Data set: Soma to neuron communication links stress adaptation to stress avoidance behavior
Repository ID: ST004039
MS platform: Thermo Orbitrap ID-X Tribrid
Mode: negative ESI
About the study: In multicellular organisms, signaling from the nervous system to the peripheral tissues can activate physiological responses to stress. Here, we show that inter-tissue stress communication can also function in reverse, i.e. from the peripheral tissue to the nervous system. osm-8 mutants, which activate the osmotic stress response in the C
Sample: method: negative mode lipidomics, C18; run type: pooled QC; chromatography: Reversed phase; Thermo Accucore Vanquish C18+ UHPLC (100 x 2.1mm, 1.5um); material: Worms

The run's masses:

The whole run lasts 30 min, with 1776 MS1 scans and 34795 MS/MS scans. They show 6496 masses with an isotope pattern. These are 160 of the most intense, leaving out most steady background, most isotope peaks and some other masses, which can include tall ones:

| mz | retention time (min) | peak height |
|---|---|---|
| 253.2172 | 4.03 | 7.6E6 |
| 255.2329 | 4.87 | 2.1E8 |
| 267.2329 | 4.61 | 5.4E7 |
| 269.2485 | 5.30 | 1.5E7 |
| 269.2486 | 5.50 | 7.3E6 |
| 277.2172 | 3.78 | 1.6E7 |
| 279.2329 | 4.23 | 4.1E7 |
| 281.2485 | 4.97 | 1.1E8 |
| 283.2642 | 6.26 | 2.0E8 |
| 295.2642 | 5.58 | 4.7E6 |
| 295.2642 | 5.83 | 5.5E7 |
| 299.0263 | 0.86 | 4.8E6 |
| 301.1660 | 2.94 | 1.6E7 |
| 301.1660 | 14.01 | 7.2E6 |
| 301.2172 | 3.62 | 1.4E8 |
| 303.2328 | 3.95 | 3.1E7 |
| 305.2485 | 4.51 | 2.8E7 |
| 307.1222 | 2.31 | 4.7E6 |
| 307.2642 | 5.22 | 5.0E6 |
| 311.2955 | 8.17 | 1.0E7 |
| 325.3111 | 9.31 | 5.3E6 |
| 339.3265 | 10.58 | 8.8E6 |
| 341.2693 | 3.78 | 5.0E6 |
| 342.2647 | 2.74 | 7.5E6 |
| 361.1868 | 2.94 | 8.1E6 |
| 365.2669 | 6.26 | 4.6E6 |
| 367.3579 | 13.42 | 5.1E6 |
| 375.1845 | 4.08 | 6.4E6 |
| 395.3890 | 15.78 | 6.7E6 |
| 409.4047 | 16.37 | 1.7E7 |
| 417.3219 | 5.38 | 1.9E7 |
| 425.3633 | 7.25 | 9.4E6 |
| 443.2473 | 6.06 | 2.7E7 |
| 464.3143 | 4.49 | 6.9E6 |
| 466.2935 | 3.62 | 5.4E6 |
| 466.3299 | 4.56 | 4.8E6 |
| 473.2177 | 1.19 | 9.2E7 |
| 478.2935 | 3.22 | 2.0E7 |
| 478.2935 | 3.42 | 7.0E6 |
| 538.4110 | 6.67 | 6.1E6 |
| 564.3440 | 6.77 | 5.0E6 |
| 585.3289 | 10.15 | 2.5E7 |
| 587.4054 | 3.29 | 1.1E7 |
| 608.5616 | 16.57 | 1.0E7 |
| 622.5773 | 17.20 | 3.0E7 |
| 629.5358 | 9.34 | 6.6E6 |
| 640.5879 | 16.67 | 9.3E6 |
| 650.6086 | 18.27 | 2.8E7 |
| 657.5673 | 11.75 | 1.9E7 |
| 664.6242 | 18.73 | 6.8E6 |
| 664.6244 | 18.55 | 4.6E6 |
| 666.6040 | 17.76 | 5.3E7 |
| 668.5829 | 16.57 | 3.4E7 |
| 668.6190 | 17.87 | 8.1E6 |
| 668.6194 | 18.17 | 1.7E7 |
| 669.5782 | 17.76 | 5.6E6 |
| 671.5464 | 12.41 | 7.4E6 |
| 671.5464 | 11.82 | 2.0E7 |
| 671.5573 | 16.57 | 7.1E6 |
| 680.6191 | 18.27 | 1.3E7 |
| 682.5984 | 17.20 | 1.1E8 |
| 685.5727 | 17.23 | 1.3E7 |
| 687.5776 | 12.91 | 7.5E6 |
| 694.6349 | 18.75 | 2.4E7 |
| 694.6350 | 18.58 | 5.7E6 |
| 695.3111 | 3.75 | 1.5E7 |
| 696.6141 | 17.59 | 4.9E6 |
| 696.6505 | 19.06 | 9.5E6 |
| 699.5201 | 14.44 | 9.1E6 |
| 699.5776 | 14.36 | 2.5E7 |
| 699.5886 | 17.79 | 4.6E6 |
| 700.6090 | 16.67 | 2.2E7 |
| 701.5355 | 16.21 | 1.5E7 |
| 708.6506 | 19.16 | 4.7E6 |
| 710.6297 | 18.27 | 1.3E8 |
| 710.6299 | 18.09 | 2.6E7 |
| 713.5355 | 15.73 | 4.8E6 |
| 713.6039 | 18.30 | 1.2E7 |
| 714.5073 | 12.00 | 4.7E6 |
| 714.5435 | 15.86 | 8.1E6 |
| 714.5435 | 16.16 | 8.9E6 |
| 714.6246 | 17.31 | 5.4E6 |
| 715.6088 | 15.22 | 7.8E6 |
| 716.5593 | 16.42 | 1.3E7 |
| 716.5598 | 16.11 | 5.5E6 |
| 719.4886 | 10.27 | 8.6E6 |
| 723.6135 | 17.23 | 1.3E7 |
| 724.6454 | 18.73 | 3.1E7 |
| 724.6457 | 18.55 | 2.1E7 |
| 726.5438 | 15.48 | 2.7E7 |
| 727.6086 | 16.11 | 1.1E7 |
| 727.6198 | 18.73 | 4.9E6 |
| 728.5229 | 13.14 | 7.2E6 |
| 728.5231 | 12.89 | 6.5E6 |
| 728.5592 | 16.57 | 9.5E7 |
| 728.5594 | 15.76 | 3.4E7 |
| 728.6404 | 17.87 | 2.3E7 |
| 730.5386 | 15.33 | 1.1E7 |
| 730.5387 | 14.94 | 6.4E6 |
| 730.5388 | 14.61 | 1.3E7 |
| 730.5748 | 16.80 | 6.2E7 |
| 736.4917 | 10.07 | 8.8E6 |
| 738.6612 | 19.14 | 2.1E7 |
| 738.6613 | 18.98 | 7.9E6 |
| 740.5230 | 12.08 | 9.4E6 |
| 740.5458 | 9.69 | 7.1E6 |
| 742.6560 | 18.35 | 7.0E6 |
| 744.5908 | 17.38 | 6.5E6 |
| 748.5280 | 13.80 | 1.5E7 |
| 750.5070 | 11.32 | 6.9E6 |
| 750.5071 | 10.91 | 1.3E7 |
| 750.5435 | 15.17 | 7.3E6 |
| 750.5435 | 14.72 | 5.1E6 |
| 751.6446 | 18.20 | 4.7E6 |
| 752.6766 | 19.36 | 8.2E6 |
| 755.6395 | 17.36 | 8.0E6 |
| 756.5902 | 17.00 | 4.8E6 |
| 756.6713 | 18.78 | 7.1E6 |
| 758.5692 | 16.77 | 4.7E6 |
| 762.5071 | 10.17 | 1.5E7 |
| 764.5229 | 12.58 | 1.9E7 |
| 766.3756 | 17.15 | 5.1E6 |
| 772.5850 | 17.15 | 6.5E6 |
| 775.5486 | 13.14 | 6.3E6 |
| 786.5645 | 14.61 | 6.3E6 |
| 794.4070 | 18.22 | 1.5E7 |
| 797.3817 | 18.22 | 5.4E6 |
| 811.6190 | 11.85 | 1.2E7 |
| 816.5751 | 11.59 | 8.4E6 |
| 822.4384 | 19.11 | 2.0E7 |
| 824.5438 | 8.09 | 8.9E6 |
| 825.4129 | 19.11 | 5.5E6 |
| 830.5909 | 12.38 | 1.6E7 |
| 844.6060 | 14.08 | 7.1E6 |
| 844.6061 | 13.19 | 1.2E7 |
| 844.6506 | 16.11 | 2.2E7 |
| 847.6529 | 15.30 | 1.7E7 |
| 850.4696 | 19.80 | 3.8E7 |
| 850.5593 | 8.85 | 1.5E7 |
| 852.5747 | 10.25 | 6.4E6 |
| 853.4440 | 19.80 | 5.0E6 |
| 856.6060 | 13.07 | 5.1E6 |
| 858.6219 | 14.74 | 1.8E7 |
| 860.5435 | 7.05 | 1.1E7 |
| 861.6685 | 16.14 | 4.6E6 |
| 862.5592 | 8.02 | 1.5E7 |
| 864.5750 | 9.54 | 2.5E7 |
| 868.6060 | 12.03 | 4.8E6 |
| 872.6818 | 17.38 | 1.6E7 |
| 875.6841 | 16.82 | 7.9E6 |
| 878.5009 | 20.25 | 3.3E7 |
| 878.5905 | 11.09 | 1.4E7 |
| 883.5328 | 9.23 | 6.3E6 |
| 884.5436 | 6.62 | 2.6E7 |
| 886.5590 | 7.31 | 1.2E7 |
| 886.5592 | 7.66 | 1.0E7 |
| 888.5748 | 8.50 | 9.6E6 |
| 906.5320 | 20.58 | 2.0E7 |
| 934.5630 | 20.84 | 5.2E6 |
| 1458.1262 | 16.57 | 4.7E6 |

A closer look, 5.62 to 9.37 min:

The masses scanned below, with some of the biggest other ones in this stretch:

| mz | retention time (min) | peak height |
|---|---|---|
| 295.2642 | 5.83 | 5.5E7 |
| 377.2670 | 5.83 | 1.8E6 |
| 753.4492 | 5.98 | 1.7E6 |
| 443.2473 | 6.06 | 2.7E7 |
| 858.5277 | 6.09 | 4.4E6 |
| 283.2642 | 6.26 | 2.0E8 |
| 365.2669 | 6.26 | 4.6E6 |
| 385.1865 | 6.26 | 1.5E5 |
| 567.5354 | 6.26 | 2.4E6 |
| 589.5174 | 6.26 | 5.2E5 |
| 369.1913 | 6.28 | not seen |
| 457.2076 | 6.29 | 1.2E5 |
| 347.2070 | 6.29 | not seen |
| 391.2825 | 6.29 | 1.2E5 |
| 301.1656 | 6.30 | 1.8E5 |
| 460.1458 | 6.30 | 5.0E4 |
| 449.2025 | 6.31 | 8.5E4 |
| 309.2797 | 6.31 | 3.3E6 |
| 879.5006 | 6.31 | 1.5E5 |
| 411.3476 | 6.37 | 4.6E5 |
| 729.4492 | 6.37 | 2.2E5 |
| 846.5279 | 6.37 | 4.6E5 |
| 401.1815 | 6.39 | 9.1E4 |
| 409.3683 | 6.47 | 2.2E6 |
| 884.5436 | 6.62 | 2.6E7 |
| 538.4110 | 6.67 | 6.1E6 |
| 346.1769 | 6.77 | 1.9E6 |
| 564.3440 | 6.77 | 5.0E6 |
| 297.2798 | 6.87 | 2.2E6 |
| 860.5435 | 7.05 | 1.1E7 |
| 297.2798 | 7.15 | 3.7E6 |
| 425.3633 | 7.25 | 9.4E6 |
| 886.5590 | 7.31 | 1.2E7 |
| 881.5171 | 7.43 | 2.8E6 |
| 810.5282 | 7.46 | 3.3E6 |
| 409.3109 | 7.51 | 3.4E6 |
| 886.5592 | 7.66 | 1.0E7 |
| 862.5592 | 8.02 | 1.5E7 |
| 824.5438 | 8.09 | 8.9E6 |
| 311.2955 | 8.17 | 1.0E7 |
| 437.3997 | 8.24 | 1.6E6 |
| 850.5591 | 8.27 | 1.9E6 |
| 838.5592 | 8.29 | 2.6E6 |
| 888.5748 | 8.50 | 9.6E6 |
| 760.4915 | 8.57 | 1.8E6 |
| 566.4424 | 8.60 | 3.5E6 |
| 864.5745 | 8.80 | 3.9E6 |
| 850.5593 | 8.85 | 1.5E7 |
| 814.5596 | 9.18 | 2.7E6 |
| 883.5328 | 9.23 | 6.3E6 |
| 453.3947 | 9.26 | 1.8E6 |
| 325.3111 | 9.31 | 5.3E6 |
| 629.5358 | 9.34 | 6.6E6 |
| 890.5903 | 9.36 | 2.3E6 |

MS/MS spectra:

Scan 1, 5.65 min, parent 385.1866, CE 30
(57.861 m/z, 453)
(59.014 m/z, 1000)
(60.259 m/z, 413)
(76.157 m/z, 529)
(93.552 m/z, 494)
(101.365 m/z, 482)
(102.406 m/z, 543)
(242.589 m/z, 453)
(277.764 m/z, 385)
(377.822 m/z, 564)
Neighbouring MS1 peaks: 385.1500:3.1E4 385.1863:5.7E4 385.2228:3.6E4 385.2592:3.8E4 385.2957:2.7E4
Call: Ion formula probably C19H29O8-. A better scan would help confirm this. Some main peaks are unassigned, so the spectrum may be mixed. The spectrum may be mixed.

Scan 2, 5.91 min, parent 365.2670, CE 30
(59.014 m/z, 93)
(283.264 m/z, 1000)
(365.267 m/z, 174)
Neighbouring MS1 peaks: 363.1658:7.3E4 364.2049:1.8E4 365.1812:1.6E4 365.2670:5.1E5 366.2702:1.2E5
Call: Candidate ion formulas, none certain: C20H36F3O2- 0.17.

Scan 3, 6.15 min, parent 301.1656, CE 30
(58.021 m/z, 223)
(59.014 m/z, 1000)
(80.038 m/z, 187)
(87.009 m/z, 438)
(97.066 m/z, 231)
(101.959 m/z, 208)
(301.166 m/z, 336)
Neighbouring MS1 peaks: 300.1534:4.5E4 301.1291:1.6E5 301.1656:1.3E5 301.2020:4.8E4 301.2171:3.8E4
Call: Composition C15H25O6-; not identified further.
Fragment ions:
59.014 C2H3O2-
87.009 C3H3O3-
97.066 C6H9O-
301.166 C15H25O6- (precursor)

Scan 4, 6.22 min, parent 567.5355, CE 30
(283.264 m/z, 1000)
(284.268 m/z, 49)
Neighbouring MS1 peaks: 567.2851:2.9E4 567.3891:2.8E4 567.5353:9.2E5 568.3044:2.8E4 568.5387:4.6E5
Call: Composition C36H71O4-; not identified further.
Fragment ions:
283.264 C18H35O2-

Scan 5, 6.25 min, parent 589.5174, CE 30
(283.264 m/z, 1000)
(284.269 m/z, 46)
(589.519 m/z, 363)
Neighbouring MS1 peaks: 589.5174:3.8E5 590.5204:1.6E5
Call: Composition C36H70NaO4-; not identified further. This ion alone may not settle the call.
Fragment ions:
283.264 C18H35O2-
589.519 C36H70NaO4- (precursor)

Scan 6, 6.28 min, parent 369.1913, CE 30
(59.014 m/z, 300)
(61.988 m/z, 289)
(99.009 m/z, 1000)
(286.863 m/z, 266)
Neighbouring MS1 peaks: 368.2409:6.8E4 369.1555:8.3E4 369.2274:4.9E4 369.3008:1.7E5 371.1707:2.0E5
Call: Composition C19H29O7-; not identified further.
Fragment ions:
59.014 C2H3O2-
99.009 C4H3O3-

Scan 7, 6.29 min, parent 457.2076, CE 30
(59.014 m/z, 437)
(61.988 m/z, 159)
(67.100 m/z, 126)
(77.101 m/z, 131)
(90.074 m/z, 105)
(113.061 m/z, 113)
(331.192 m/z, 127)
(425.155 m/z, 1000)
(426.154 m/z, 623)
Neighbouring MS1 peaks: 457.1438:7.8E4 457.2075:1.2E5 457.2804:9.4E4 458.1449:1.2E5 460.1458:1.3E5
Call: Unknown. The spectrum may be mixed.

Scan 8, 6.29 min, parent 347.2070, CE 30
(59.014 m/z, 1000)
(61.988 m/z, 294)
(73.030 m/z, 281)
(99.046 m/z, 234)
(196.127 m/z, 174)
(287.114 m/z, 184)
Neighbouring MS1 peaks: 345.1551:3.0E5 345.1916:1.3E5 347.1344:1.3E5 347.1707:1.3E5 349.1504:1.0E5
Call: Composition C17H31O7-; not identified further.
Fragment ions:
59.014 C2H3O2-
73.030 C3H5O2-
99.046 C5H7O2-

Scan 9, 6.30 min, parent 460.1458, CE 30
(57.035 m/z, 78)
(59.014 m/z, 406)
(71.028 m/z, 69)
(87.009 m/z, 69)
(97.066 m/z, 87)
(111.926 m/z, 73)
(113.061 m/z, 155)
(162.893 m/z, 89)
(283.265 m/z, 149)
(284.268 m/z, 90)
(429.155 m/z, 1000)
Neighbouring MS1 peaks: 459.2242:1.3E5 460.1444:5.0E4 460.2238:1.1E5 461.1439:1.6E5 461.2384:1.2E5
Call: No annotation. The spectrum may be mixed.

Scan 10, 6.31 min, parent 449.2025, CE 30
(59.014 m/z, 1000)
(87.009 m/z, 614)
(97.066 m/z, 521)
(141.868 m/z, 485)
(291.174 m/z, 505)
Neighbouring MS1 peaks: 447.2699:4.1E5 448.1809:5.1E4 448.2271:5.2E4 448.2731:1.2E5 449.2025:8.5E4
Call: Composition C20H33O11-; not identified further. This ion alone may not settle the call.
Fragment ions:
59.014 C2H3O2-
87.009 C3H3O3-
97.066 C6H9O-

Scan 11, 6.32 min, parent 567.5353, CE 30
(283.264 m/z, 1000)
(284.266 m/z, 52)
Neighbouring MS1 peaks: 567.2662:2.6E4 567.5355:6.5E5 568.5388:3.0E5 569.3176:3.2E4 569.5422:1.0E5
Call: Composition C36H71O4-; not identified further.
Fragment ions:
283.264 C18H35O2-

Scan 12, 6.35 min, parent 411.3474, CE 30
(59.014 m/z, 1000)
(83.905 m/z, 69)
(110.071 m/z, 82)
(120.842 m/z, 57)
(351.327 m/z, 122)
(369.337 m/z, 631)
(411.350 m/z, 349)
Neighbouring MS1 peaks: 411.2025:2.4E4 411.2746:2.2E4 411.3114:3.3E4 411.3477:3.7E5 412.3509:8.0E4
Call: Composition C25H47O4-; not identified further. Likely class: Fatty Acyls.
Fragment ions:
59.014 C2H3O2-
351.327 C23H43O2- (loss of C2H4O2)
369.337 C23H45O3- (loss of C2H2O)
411.350 C25H47O4- (precursor)

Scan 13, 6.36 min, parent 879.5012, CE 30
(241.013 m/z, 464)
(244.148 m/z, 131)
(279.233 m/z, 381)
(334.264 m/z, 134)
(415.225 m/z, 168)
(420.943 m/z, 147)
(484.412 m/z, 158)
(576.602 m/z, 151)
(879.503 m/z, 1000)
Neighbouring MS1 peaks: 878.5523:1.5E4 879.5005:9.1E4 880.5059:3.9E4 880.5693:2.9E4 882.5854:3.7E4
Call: Tentatively the lipid PI 38:7 (C47H77O13P, [M-H]-).
Fragment ions:
241.013 C6H10O8P-
279.233 C18H31O2-
415.225 C21H36O6P-
879.503 C47H76O13P- (precursor)

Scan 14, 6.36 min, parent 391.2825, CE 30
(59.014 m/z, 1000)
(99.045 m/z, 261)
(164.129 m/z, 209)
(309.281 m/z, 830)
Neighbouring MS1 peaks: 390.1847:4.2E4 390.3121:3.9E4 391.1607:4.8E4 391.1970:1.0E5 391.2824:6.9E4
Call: Composition C22H40NaO4-; not identified further. This ion alone may not settle the call.
Fragment ions:
59.014 C2H3O2-
99.045 C5H7O2-

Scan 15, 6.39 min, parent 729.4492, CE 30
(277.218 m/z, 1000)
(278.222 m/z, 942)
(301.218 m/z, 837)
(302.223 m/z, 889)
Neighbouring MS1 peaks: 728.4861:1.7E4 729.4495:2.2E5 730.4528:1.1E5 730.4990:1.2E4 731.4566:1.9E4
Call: Likely formula C42H67O8P ([M-H]-, ion C42H66O8P-).
Fragment ions:
277.218 C18H29O2-
301.218 C20H29O2-

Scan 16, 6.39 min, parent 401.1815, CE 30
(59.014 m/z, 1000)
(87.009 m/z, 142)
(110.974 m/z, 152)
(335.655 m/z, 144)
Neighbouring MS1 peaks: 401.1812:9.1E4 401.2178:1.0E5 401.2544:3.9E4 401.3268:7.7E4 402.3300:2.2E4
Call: Composition C19H29O9-; not identified further. A better scan would help confirm this. The spectrum may be mixed.
Fragment ions:
59.014 C2H3O2-
87.009 C3H3O3-

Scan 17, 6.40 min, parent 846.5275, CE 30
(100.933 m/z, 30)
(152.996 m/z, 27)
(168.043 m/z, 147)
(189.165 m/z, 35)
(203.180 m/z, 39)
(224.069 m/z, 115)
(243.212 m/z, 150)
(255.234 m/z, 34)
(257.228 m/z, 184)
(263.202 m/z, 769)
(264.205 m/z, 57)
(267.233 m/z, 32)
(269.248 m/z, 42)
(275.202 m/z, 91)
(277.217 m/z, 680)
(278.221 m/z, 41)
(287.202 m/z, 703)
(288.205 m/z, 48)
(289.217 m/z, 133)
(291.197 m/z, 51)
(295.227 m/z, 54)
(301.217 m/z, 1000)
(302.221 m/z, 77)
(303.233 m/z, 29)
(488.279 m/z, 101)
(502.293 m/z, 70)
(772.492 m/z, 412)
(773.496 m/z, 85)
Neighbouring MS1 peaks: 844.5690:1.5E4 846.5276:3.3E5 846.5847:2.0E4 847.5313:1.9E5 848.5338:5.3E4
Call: Lipid: PC 37:8 (C45H74NO8P, [M+CH3COO]-). Sum composition; the individual chains are not resolved.
Fragment ions:
168.043 C4H11NO4P-
224.069 C7H15NO5P-
243.212 C18H27-
257.228 C19H29-
263.202 C17H27O2-
269.248 C17H33O2-
275.202 C18H27O2-
277.217 C18H29O2-
287.202 C19H27O2-
289.217 C19H29O2-
291.197 C18H27O3-
295.227 C18H31O3-
301.217 C20H29O2-
488.279 C24H43NO7P-
502.293 C25H45NO7P-
772.492 C44H71NO8P- (loss of C3H6O2)

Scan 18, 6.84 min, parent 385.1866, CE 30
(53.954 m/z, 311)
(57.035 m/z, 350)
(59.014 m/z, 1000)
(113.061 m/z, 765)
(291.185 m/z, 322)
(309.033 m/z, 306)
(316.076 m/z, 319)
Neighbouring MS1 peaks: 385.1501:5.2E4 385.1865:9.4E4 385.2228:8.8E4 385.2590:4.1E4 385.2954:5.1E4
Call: Composition C19H29O8-; not identified further.
Fragment ions:
57.035 C3H5O-
59.014 C2H3O2-
113.061 C6H9O2-

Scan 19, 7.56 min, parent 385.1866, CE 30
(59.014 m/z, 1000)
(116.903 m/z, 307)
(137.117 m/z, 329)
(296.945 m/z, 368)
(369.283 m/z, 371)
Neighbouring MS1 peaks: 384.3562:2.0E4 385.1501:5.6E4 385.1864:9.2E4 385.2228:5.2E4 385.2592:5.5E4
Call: Composition C19H29O8-; not identified further. A better scan would help confirm this. Some main peaks are unassigned, so the spectrum may be mixed. The spectrum may be mixed.

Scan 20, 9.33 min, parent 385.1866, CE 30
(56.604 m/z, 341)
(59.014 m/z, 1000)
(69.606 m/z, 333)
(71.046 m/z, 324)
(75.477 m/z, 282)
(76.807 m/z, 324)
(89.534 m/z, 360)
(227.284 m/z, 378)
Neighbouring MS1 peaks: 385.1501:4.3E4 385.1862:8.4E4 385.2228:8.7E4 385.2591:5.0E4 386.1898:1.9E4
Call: Ion formula probably C19H29O8-. Some main peaks are unassigned, so the spectrum may be mixed. The spectrum may be mixed.

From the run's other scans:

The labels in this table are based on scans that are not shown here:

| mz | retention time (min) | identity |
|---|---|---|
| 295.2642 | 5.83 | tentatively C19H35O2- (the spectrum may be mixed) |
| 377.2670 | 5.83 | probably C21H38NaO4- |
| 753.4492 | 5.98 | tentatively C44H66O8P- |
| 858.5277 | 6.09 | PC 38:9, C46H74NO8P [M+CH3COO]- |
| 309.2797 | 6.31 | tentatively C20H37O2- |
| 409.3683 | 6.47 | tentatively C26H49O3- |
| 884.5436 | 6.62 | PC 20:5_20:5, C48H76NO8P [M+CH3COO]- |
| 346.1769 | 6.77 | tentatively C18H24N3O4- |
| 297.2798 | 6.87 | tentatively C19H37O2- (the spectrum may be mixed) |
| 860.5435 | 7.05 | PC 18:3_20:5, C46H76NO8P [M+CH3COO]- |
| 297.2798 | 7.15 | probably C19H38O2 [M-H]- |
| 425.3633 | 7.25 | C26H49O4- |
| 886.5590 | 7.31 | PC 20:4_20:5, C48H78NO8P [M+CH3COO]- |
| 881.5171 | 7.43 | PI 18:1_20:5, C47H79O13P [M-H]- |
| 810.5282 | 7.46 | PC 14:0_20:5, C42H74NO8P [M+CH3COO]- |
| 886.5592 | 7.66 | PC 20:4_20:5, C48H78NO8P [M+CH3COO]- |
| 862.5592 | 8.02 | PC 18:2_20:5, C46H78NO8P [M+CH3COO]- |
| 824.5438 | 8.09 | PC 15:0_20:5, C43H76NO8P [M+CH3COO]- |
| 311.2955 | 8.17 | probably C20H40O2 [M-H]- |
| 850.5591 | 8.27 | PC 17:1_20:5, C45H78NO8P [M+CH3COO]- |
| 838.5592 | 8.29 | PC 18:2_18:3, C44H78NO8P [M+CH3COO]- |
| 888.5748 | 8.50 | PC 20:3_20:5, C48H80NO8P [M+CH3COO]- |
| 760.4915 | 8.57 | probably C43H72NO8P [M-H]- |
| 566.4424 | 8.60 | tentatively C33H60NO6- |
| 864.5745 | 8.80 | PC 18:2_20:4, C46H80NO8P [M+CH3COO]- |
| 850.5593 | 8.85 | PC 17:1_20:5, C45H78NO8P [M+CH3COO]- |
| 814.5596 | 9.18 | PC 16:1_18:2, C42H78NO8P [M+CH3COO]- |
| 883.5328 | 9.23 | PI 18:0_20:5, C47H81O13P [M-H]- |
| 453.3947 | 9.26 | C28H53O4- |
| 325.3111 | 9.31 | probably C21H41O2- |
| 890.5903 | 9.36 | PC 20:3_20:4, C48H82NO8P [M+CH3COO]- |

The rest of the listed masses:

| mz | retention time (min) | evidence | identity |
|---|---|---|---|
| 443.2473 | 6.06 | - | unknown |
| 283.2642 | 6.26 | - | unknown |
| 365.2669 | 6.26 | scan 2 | unknown |
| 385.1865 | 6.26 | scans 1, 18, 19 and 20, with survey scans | probably an isotope peak of 383.1892, and not the ion that its scan alone suggests |
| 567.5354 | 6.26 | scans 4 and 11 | C36H71O4- |
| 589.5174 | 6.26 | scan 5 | probably C36H70NaO4- |
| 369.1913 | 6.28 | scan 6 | C19H29O7- (not in the survey scan, so doubtful) |
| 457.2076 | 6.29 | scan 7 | unknown |
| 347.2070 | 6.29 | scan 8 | C17H31O7- (not in the survey scan, so doubtful) |
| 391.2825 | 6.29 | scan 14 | probably C22H40NaO4- |
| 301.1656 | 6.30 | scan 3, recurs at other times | C15H25O6- (perhaps background, or a peak's tail) |
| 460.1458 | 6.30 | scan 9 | unknown |
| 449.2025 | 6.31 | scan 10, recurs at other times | probably C20H33O11- (perhaps background, or a peak's tail) |
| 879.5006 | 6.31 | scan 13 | tentatively PI 38:7, C47H77O13P [M-H]- |
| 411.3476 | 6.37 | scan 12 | C25H47O4- |
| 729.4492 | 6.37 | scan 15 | probably C42H67O8P [M-H]- |
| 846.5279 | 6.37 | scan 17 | PC 37:8, C45H74NO8P [M+CH3COO]- |
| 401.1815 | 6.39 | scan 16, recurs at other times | probably C19H29O9- (the spectrum may be mixed) (perhaps background, or a peak's tail) |
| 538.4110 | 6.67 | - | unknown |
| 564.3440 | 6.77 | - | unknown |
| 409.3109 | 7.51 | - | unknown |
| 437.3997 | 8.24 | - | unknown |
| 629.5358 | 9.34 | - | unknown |